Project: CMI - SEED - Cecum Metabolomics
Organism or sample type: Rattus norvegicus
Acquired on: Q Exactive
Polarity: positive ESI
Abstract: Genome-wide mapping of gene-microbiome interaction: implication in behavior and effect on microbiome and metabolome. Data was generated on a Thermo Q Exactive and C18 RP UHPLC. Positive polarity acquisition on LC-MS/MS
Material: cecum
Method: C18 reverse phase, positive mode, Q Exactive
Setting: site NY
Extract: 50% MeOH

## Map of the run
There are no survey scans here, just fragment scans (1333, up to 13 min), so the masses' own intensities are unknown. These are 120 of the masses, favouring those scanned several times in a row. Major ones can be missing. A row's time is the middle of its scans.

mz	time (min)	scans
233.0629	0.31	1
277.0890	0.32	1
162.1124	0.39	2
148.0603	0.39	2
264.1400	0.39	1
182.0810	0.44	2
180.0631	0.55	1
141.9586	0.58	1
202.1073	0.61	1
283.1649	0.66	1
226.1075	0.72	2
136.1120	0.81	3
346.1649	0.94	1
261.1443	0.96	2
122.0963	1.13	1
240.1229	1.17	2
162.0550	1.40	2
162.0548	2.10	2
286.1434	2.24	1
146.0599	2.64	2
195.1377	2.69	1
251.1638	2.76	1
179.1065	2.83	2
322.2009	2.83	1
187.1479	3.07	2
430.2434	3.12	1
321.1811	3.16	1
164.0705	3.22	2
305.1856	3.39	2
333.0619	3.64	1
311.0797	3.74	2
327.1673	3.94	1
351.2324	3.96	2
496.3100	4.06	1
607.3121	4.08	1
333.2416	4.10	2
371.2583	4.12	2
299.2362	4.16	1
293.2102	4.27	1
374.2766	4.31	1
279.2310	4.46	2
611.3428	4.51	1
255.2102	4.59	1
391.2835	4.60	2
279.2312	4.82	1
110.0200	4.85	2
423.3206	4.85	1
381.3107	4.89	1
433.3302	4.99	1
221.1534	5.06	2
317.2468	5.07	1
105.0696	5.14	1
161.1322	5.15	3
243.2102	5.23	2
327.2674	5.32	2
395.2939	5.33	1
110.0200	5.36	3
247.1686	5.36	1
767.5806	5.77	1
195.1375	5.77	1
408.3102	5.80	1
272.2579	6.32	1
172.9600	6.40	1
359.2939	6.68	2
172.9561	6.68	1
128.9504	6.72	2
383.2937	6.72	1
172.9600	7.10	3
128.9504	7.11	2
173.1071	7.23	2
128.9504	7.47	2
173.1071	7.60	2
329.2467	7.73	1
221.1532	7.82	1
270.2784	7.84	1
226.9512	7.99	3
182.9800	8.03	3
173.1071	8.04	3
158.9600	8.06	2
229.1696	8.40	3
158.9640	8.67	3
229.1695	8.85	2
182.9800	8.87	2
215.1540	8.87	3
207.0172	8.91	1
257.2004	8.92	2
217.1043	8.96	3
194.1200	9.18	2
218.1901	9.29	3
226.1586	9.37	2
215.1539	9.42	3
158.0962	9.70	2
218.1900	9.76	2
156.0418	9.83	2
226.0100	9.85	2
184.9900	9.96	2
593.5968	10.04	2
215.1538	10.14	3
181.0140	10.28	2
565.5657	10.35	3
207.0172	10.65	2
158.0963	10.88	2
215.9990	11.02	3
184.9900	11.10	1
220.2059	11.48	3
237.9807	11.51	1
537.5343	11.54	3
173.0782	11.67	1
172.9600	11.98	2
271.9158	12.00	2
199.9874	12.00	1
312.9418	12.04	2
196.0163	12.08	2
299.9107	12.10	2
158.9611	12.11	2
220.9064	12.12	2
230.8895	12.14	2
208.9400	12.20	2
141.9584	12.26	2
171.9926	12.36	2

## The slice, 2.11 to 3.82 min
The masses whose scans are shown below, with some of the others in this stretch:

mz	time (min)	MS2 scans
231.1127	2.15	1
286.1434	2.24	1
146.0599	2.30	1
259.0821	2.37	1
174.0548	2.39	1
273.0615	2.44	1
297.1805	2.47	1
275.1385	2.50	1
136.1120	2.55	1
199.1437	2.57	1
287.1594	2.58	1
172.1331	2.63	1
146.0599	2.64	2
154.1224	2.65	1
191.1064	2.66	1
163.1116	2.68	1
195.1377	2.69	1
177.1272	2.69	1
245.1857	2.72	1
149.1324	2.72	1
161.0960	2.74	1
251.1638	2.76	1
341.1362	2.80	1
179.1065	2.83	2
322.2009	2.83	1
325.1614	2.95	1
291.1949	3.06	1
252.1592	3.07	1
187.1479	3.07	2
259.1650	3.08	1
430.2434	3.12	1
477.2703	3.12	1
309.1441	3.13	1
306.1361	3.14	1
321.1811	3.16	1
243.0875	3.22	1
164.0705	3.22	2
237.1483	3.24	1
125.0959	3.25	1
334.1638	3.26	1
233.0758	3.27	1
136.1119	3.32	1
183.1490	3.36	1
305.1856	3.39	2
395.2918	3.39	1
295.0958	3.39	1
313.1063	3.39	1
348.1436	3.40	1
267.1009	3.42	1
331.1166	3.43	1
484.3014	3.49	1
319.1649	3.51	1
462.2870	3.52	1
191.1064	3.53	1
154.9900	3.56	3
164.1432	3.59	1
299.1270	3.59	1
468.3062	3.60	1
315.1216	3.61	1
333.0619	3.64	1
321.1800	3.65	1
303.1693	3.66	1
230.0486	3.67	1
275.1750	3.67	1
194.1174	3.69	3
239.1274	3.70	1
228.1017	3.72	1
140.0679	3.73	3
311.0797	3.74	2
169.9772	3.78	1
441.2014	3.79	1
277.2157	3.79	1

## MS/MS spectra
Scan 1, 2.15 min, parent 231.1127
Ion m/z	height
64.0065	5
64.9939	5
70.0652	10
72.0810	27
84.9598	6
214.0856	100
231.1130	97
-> C13H15N2O2+; most likely C13H14N2O2 as [M+H]+. No structure assigned. Confidence 0.94.
Fragment ions:
231.1130 precursor
214.0856 C13H12NO2+ (loss of NH3)
72.0810 C4H10N+
70.0652 C4H8N+

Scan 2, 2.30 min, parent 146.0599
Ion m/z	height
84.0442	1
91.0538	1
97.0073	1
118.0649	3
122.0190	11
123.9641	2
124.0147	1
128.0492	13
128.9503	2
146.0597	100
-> The ion is C9H8NO+. Confidence 0.98. Class: Quinolines and derivatives.
Fragment ions:
146.0597 precursor
128.0492 C9H6N+ (loss of H2O)
118.0649 C8H8N+ (loss of CO)
91.0538 C7H7+ (loss of C2HNO)

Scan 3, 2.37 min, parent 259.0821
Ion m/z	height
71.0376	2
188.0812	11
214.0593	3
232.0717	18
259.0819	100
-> C12H11N4O3+; most likely C12H10N4O3 as [M+H]+. No structure assigned. Confidence 0.97. Class: Pteridines and derivatives.
Fragment ions:
259.0819 precursor
232.0717 C11H10N3O3+ (loss of HCN)
188.0812 C10H10N3O+ (loss of C2HNO2)
Chance of each structure for C12H10N4O3 [M+H]+:
8-methoxy-7-methyl-1H-benzo[g]pteridine-2,4-dione, COc1cc2nc3[nH]c(=O)[nH]c(=O)c3nc2cc1C, p=9%
11-hydroxylumichrome, Cc1cc2nc3[nH]c(=O)[nH]c(=O)c3nc2cc1CO, p=7%
something else, p=84%

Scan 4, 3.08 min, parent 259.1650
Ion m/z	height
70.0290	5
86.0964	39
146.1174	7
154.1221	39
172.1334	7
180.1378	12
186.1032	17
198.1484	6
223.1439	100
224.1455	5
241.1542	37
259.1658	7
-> The ion is C12H23N2O4+. Confidence 0.99.
Fragment ions:
259.1658 precursor
241.1542 C12H21N2O3+ (loss of H2O)
223.1439 C12H19N2O2+ (loss of 2 H2O)
198.1484 C11H20NO2+ (loss of CH3NO2)
180.1378 C11H18NO+ (loss of CH5NO3)
172.1334 C9H18NO2+ (loss of C3H5NO2)
154.1221 C9H16NO+
146.1174 C7H16NO2+
86.0964 C5H12N+
70.0290 C3H4NO+

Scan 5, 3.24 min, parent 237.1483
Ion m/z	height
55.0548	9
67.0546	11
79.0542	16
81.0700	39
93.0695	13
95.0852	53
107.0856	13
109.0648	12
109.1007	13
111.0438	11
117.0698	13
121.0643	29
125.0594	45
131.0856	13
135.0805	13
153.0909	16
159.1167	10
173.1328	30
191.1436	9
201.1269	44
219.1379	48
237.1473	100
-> The ion is C14H21O3+. Confidence 1.00.
Fragment ions:
237.1473 precursor
219.1379 C14H19O2+ (loss of H2O)
201.1269 C14H17O+ (loss of 2 H2O)
191.1436 C13H19O+ (loss of CH2O2)
173.1328 C13H17+ (loss of CH2O2 + H2O)
159.1167 C12H15+ (loss of C2H6O3)
153.0909 C9H13O2+ (loss of C5H8O)
135.0805 C9H11O+
131.0856 C10H11+
125.0594 C7H9O2+
121.0643 C8H9O+
117.0698 C9H9+
111.0438 C6H7O2+
109.1007 C8H13+
109.0648 C7H9O+
107.0856 C8H11+
95.0852 C7H11+
93.0695 C7H9+
81.0700 C6H9+
79.0542 C6H7+
67.0546 C5H7+
55.0548 C4H7+

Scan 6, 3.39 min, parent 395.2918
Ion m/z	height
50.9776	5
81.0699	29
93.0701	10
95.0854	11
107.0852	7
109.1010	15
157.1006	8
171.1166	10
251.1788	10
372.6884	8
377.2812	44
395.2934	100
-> The ion is C27H39O2+. Confidence 1.00. Class: Steroids and steroid derivatives.
Fragment ions:
395.2934 precursor
251.1788 C19H23+
171.1166 C13H15+
157.1006 C12H13+
109.1010 C8H13+
107.0852 C8H11+
95.0854 C7H11+
93.0701 C7H9+
81.0699 C6H9+
Chance of each structure for C27H42O4 [M+H-2H2O]+:
Cryptogenin, CC(CO)CCC(=O)C(C)C1C(=O)CC2C3CC=C4CC(O)CCC4(C)C3CCC21C, p=17%
CC(CO)CCC(=O)C(C)C1CCC2C3CC=C4CC(O)CCC4(C)C3CC(=O)C12C, p=3%
something else, p=80%

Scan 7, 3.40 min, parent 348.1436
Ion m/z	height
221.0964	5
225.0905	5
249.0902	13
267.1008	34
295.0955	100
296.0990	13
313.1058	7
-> The ion is C18H22NO6+. Confidence 0.99.
Fragment ions:
313.1058 C18H17O5+ (loss of H2O + NH3)
295.0955 C18H15O4+ (loss of 2 H2O + NH3)
267.1008 C17H15O3+
249.0902 C17H13O2+
225.0905 C15H13O2+
221.0964 C16H13O+

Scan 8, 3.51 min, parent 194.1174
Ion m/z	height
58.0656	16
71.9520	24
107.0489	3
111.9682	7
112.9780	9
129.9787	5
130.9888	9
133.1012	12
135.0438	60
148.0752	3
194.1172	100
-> C11H16NO2+; most likely C11H16NO2 as [M]+. No structure assigned. Confidence 0.81.
Fragment ions:
194.1172 precursor
148.0752 C9H10NO+ (loss of C2H6O)
135.0438 C8H7O2+ (loss of C3H9N)
133.1012 C10H13+ (loss of CH3NO2)
107.0489 C7H7O+ (loss of C4H9NO)
58.0656 C3H8N+
Chance of each structure for C11H16NO2 [M]+:
(4-carboxyphenyl)methyl-trimethylazanium, C[N+](C)(C)Cc1ccc(C(=O)O)cc1, p=48%
(3-carboxyphenyl)methyl-trimethylazanium, C[N+](C)(C)Cc1cccc(C(=O)O)c1, p=3%
something else, p=49%

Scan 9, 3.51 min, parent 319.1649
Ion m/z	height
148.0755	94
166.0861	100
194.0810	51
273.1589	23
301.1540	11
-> C17H23N2O4+; most likely C17H22N2O4 as [M+H]+. No structure assigned. Confidence 0.95.
Fragment ions:
301.1540 C17H21N2O3+ (loss of H2O)
273.1589 C16H21N2O2+ (loss of CH2O2)
194.0810 C10H12NO3+
166.0861 C9H12NO2+
148.0755 C9H10NO+

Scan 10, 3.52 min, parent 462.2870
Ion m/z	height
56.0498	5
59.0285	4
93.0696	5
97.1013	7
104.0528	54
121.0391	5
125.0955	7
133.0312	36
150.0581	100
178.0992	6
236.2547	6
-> Best ion formula, uncertain: C23H44NO6S+. Confidence 0.52.
Fragment ions:
150.0581 C5H12NO2S+
133.0312 C5H9O2S+
125.0955 C8H13O+
104.0528 C4H10NS+
97.1013 C7H13+
93.0696 C7H9+
56.0498 C3H6N+

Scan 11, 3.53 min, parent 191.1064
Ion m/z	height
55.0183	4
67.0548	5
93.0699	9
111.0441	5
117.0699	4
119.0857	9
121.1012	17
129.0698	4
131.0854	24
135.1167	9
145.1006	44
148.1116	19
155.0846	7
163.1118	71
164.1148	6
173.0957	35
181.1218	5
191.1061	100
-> [M+H]+ of C12H14O2; best candidate, uncertain: Ligustilide, CCCC=C1OC(=O)C2=C1CCC=C2. Confidence 0.62.
Fragment ions:
191.1061 precursor
173.0957 C12H13O+ (loss of H2O)
163.1118 C11H15O+ (loss of CO)
155.0846 C12H11+ (loss of 2 H2O)
145.1006 C11H13+ (loss of CH2O2)
135.1167 C10H15+ (loss of C2O2)
131.0854 C10H11+ (loss of C2H4O2)
129.0698 C10H9+ (loss of C2H6O2)
121.1012 C9H13+ (loss of C3H2O2)
119.0857 C9H11+ (loss of C3H4O2)
117.0699 C9H9+ (loss of C3H6O2)
111.0441 C6H7O2+ (loss of C6H8)
93.0699 C7H9+ (loss of C5H6O2)
67.0548 C5H7+
55.0183 C3H3O+
Chance of each structure for C12H14O2 [M+H]+:
Ligustilide, CCCC=C1OC(=O)C2=C1CCC=C2, p=62%
something else, p=38%

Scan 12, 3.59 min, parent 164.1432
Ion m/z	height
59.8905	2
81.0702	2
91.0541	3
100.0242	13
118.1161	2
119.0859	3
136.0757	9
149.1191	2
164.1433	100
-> The ion is C11H18N+. A better scan would help confirm this.

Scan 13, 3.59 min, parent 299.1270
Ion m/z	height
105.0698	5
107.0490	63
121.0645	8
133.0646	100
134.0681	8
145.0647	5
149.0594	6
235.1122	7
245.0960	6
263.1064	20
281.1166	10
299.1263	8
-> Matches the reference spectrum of Enterolactone. Formula C18H18O4, ion [M+H]+, structure O=C1OCC(Cc2cccc(O)c2)C1Cc1cccc(O)c1.
Fragment ions:
299.1263 precursor
281.1166 C18H17O3+ (loss of H2O)
263.1064 C18H15O2+ (loss of 2 H2O)
245.0960 C18H13O+ (loss of 3 H2O)
235.1122 C17H15O+ (loss of CH2O2 + H2O)
149.0594 C9H9O2+
145.0647 C10H9O+
133.0646 C9H9O+
121.0645 C8H9O+
107.0490 C7H7O+
105.0698 C8H9+

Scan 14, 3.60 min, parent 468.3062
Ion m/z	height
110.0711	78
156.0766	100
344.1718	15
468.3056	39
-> C24H42N3O6+; most likely C24H41N3O6 as [M+H]+. No structure assigned. Confidence 0.96.
Fragment ions:
468.3056 precursor
156.0766 C6H10N3O2+
110.0711 C5H8N3+

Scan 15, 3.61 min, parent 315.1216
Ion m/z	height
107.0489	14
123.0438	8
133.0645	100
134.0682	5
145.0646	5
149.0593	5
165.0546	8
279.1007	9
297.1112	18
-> C18H19O5+; most likely C18H18O5 as [M+H]+. No structure assigned. Confidence 0.99. Class: Furanoid lignans.
Fragment ions:
297.1112 C18H17O4+ (loss of H2O)
279.1007 C18H15O3+ (loss of 2 H2O)
165.0546 C9H9O3+
149.0593 C9H9O2+
145.0646 C10H9O+
133.0645 C9H9O+
123.0438 C7H7O2+
107.0489 C7H7O+
Chance of each structure for C18H18O5 [M+H]+:
5-Hydroxyenterolactone, O=C1OCC(Cc2cccc(O)c2)C1Cc1cc(O)cc(O)c1, p=26%
4'-Hydroxyenterolactone, O=C1OCC(Cc2ccc(O)c(O)c2)C1Cc1cccc(O)c1, p=10%
4-Hydroxyenterolactone, O=C1OCC(Cc2cccc(O)c2)C1Cc1ccc(O)c(O)c1, p=8%
6'-Hydroxyenterolactone, O=C1OCC(Cc2cc(O)ccc2O)C1Cc1cccc(O)c1, p=4%
6-Hydroxyenterolactone, O=C1OCC(Cc2cccc(O)c2)C1Cc1cc(O)ccc1O, p=4%
something else, p=48%

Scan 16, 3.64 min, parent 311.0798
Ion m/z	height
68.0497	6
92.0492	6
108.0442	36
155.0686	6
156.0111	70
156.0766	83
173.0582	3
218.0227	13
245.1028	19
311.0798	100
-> Level 2: Sulfadimethoxine | C12H14N4O4S | [M+H]+ | COc1cc(NS(=O)(=O)c2ccc(N)cc2)nc(OC)n1 Could also be Sulfadoxine (COc1ncnc(NS(=O)(=O)c2ccc(N)cc2)c1OC). Belongs to Benzenoids > Benzene and substituted derivatives.
Fragment ions:
311.0798 precursor
245.1028 C12H13N4O2+ (loss of H2O2S)
218.0227 C6H8N3O4S+ (loss of C6H7N)
156.0766 C6H10N3O2+
156.0111 C6H6NO2S+
108.0442 C6H6NO+
92.0492 C6H6N+

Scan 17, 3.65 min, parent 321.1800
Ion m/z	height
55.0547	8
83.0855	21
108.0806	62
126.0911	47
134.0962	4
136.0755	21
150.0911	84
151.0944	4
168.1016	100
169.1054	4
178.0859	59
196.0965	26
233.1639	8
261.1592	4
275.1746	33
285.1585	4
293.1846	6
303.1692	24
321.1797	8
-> C17H25N2O4+; most likely C17H24N2O4 as [M+H]+. No structure assigned. Confidence 0.92.
Fragment ions:
321.1797 precursor
303.1692 C17H23N2O3+ (loss of H2O)
293.1846 C16H25N2O3+ (loss of CO)
285.1585 C17H21N2O2+ (loss of 2 H2O)
275.1746 C16H23N2O2+ (loss of CH2O2)
261.1592 C15H21N2O2+ (loss of C2H4O2)
233.1639 C14H21N2O+ (loss of C3H4O3)
196.0965 C10H14NO3+
178.0859 C10H12NO2+
168.1016 C9H14NO2+
150.0911 C9H12NO+
136.0755 C8H10NO+
134.0962 C9H12N+
126.0911 C7H12NO+
108.0806 C7H10N+
83.0855 C6H11+
55.0547 C4H7+

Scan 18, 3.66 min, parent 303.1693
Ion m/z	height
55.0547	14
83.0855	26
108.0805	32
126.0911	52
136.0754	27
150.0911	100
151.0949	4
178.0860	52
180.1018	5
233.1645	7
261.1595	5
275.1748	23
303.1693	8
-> Appears at about the same time as scan 17, and the two masses fit one molecule, C17H24N2O4, as [M+H]+ there and [M+H-H2O]+ here. So this ion is probably C17H23N2O3+.
Fragment ions:
303.1693 precursor
275.1748 C16H23N2O2+ (loss of CO)
261.1595 C15H21N2O2+ (loss of C2H2O)
233.1645 C14H21N2O+ (loss of C3H2O2)
180.1018 C10H14NO2+
178.0860 C10H12NO2+
150.0911 C9H12NO+
136.0754 C8H10NO+
126.0911 C7H12NO+
108.0805 C7H10N+
83.0855 C6H11+
55.0547 C4H7+

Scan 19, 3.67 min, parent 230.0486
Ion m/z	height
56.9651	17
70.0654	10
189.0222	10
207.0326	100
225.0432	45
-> Likely siloxane background ion. Confidence 0.95.

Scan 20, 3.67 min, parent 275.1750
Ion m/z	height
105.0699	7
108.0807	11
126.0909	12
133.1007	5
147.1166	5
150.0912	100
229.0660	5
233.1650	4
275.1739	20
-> Best ion formula, uncertain: C16H23N2O2+. Confidence 0.73.
Fragment ions:
275.1739 precursor
233.1650 C14H21N2O+ (loss of C2H2O)
150.0912 C9H12NO+
147.1166 C11H15+
133.1007 C10H13+
126.0909 C7H12NO+
108.0807 C7H10N+
105.0699 C8H9+

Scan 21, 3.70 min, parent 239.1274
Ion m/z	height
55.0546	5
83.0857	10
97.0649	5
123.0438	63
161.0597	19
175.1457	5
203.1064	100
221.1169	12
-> C13H19O4+; most likely C13H18O4 as [M+H]+. No structure assigned. Confidence 0.93.
Fragment ions:
221.1169 C13H17O3+ (loss of H2O)
203.1064 C13H15O2+ (loss of 2 H2O)
161.0597 C10H9O2+
123.0438 C7H7O2+
97.0649 C6H9O+
83.0857 C6H11+
55.0546 C4H7+
Chance of each structure for C13H18O4 [M+H]+:
7-(3,5-dihydroxyphenyl)heptanoic acid, O=C(O)CCCCCCc1cc(O)cc(O)c1 (in silico), p=19%
something else, p=81%

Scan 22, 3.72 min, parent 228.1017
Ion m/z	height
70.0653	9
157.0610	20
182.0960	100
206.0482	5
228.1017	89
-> The ion is C14H14NO2+. Confidence 0.99.
Fragment ions:
228.1017 precursor
182.0960 C13H12N+ (loss of CH2O2)
70.0653 C4H8N+

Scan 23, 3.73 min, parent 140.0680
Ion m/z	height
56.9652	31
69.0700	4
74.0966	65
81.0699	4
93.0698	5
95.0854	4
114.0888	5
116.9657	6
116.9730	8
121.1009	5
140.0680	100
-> Best ion formula, uncertain: C5H11NNaO2+. This spectrum alone may not be enough to confirm it.

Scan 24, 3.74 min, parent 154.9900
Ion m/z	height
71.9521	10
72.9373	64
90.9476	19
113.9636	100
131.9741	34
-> Likely inorganic or metal-containing ion. Confidence 0.80.

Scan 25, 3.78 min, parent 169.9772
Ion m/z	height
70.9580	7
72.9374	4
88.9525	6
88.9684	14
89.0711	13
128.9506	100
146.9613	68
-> Likely inorganic or metal-containing ion. Confidence 0.80.

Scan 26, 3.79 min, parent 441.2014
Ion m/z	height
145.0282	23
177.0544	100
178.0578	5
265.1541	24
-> Level 2: Diferuloyl putrescine | C24H28N2O6 | [M+H]+ | COc1cc(C=CC(=O)NCCCCNC(=O)C=Cc2ccc(O)c(OC)c2)ccc1O. Belongs to Benzenoids > Phenols.
Fragment ions:
265.1541 C14H21N2O3+
177.0544 C10H9O3+ feruloyl acylium
145.0282 C9H5O2+

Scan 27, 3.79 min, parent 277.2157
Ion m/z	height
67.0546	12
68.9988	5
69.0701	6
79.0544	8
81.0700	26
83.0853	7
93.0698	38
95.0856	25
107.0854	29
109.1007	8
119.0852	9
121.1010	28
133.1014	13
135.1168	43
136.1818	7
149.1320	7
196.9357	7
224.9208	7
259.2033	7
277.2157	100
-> The ion is C18H29O2+. Confidence 1.00.
Fragment ions:
277.2157 precursor
149.1320 C11H17+
135.1168 C10H15+
133.1014 C10H13+
121.1010 C9H13+
119.0852 C9H11+
109.1007 C8H13+
107.0854 C8H11+
95.0856 C7H11+
93.0698 C7H9+
83.0853 C6H11+
81.0700 C6H9+
79.0544 C6H7+
69.0701 C5H9+
67.0546 C5H7+

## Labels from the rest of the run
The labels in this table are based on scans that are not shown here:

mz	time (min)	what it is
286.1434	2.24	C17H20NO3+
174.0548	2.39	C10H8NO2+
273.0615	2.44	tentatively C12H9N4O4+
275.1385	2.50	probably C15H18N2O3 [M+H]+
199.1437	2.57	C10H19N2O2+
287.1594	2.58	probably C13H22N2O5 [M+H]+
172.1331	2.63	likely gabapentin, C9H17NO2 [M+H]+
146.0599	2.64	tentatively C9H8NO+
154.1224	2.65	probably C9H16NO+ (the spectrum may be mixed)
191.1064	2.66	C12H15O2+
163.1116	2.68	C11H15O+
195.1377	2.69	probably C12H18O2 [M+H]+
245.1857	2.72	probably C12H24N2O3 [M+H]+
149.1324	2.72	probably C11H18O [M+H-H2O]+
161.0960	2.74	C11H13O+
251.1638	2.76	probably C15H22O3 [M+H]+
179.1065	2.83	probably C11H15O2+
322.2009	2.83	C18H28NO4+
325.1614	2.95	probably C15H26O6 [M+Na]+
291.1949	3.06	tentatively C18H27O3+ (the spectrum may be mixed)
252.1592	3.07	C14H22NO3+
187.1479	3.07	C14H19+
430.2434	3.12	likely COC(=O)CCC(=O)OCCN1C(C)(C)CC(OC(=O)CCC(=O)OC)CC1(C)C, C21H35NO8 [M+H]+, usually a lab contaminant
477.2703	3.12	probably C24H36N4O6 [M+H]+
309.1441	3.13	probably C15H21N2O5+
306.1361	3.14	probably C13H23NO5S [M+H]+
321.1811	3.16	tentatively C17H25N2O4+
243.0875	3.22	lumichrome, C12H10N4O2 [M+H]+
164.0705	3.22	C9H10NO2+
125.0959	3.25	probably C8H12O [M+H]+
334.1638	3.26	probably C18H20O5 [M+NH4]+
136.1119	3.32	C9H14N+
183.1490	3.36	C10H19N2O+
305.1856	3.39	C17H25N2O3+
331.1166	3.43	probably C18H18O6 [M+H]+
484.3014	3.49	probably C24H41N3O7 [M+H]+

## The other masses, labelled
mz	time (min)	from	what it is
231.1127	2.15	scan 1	probably C13H14N2O2 [M+H]+
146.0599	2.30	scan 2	C9H8NO+
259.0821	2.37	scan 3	probably C12H10N4O3 [M+H]+
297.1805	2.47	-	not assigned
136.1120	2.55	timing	probably [M+H-2H2O]+ of the molecule that gives 172.1331 (likely gabapentin)
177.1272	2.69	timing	probably [M+H-H2O]+ of the molecule that gives 195.1377 (C12H18O2)
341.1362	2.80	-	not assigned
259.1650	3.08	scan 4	C12H23N2O4+
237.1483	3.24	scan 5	C14H21O3+
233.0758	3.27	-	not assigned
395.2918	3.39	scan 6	C27H39O2+
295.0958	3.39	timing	probably [M+H-2H2O]+ of the molecule that gives 331.1166 (C18H18O6)
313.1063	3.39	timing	probably [M+H-H2O]+ of the molecule that gives 331.1166 (C18H18O6)
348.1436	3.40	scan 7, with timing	probably [M+NH4]+ of the molecule that gives 331.1166 (C18H18O6)
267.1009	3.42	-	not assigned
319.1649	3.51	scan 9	probably C17H22N2O4 [M+H]+
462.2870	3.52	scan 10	tentatively C23H44NO6S+
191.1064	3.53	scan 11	tentatively Ligustilide, C12H14O2 [M+H]+
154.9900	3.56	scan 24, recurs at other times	probably an inorganic or metal-containing ion (perhaps background, or a peak's tail)
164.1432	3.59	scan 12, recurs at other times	probably C11H18N+ (perhaps background, or a peak's tail)
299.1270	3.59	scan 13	putatively Enterolactone, C18H18O4 [M+H]+
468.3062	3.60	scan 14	probably C24H41N3O6 [M+H]+
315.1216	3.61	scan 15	probably C18H18O5 [M+H]+
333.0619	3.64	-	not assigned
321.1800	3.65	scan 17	probably C17H24N2O4 [M+H]+
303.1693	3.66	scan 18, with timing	probably [M+H-H2O]+ of the molecule that gives 321.1800 (C17H24N2O4)
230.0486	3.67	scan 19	probably a siloxane background ion
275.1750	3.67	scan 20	tentatively C16H23N2O2+
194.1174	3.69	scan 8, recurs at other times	probably C11H16NO2 [M]+ (perhaps background, or a peak's tail)
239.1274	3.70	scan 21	probably C13H18O4 [M+H]+
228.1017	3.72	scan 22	C14H14NO2+
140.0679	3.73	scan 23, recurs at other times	tentatively C5H11NNaO2+ (perhaps background, or a peak's tail)
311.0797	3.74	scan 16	putatively Sulfadimethoxine or an isomer, C12H14N4O4S [M+H]+, often an added standard
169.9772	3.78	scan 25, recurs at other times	probably an inorganic or metal-containing ion (perhaps background, or a peak's tail)
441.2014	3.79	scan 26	putatively Diferuloyl putrescine, C24H28N2O6 [M+H]+
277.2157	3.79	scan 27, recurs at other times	C18H29O2+ (perhaps background, or a peak's tail)

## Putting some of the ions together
- At 2.63 min, 2 masses probably come from one molecule, likely gabapentin (C9H17NO2): 172.1331 [M+H]+ and 136.1120 [M+H-2H2O]+.
- At 2.69 min, 2 masses probably come from one molecule, C12H18O2: 195.1377 [M+H]+ and 177.1272 [M+H-H2O]+.
- At 3.43 min, 4 masses probably come from one molecule, C18H18O6: 331.1166 [M+H]+, 348.1436 [M+NH4]+, 313.1063 [M+H-H2O]+ and 295.0958 [M+H-2H2O]+.
- At 3.65 min, 2 masses probably come from one molecule, C17H24N2O4: 321.1800 [M+H]+ and 303.1693 [M+H-H2O]+.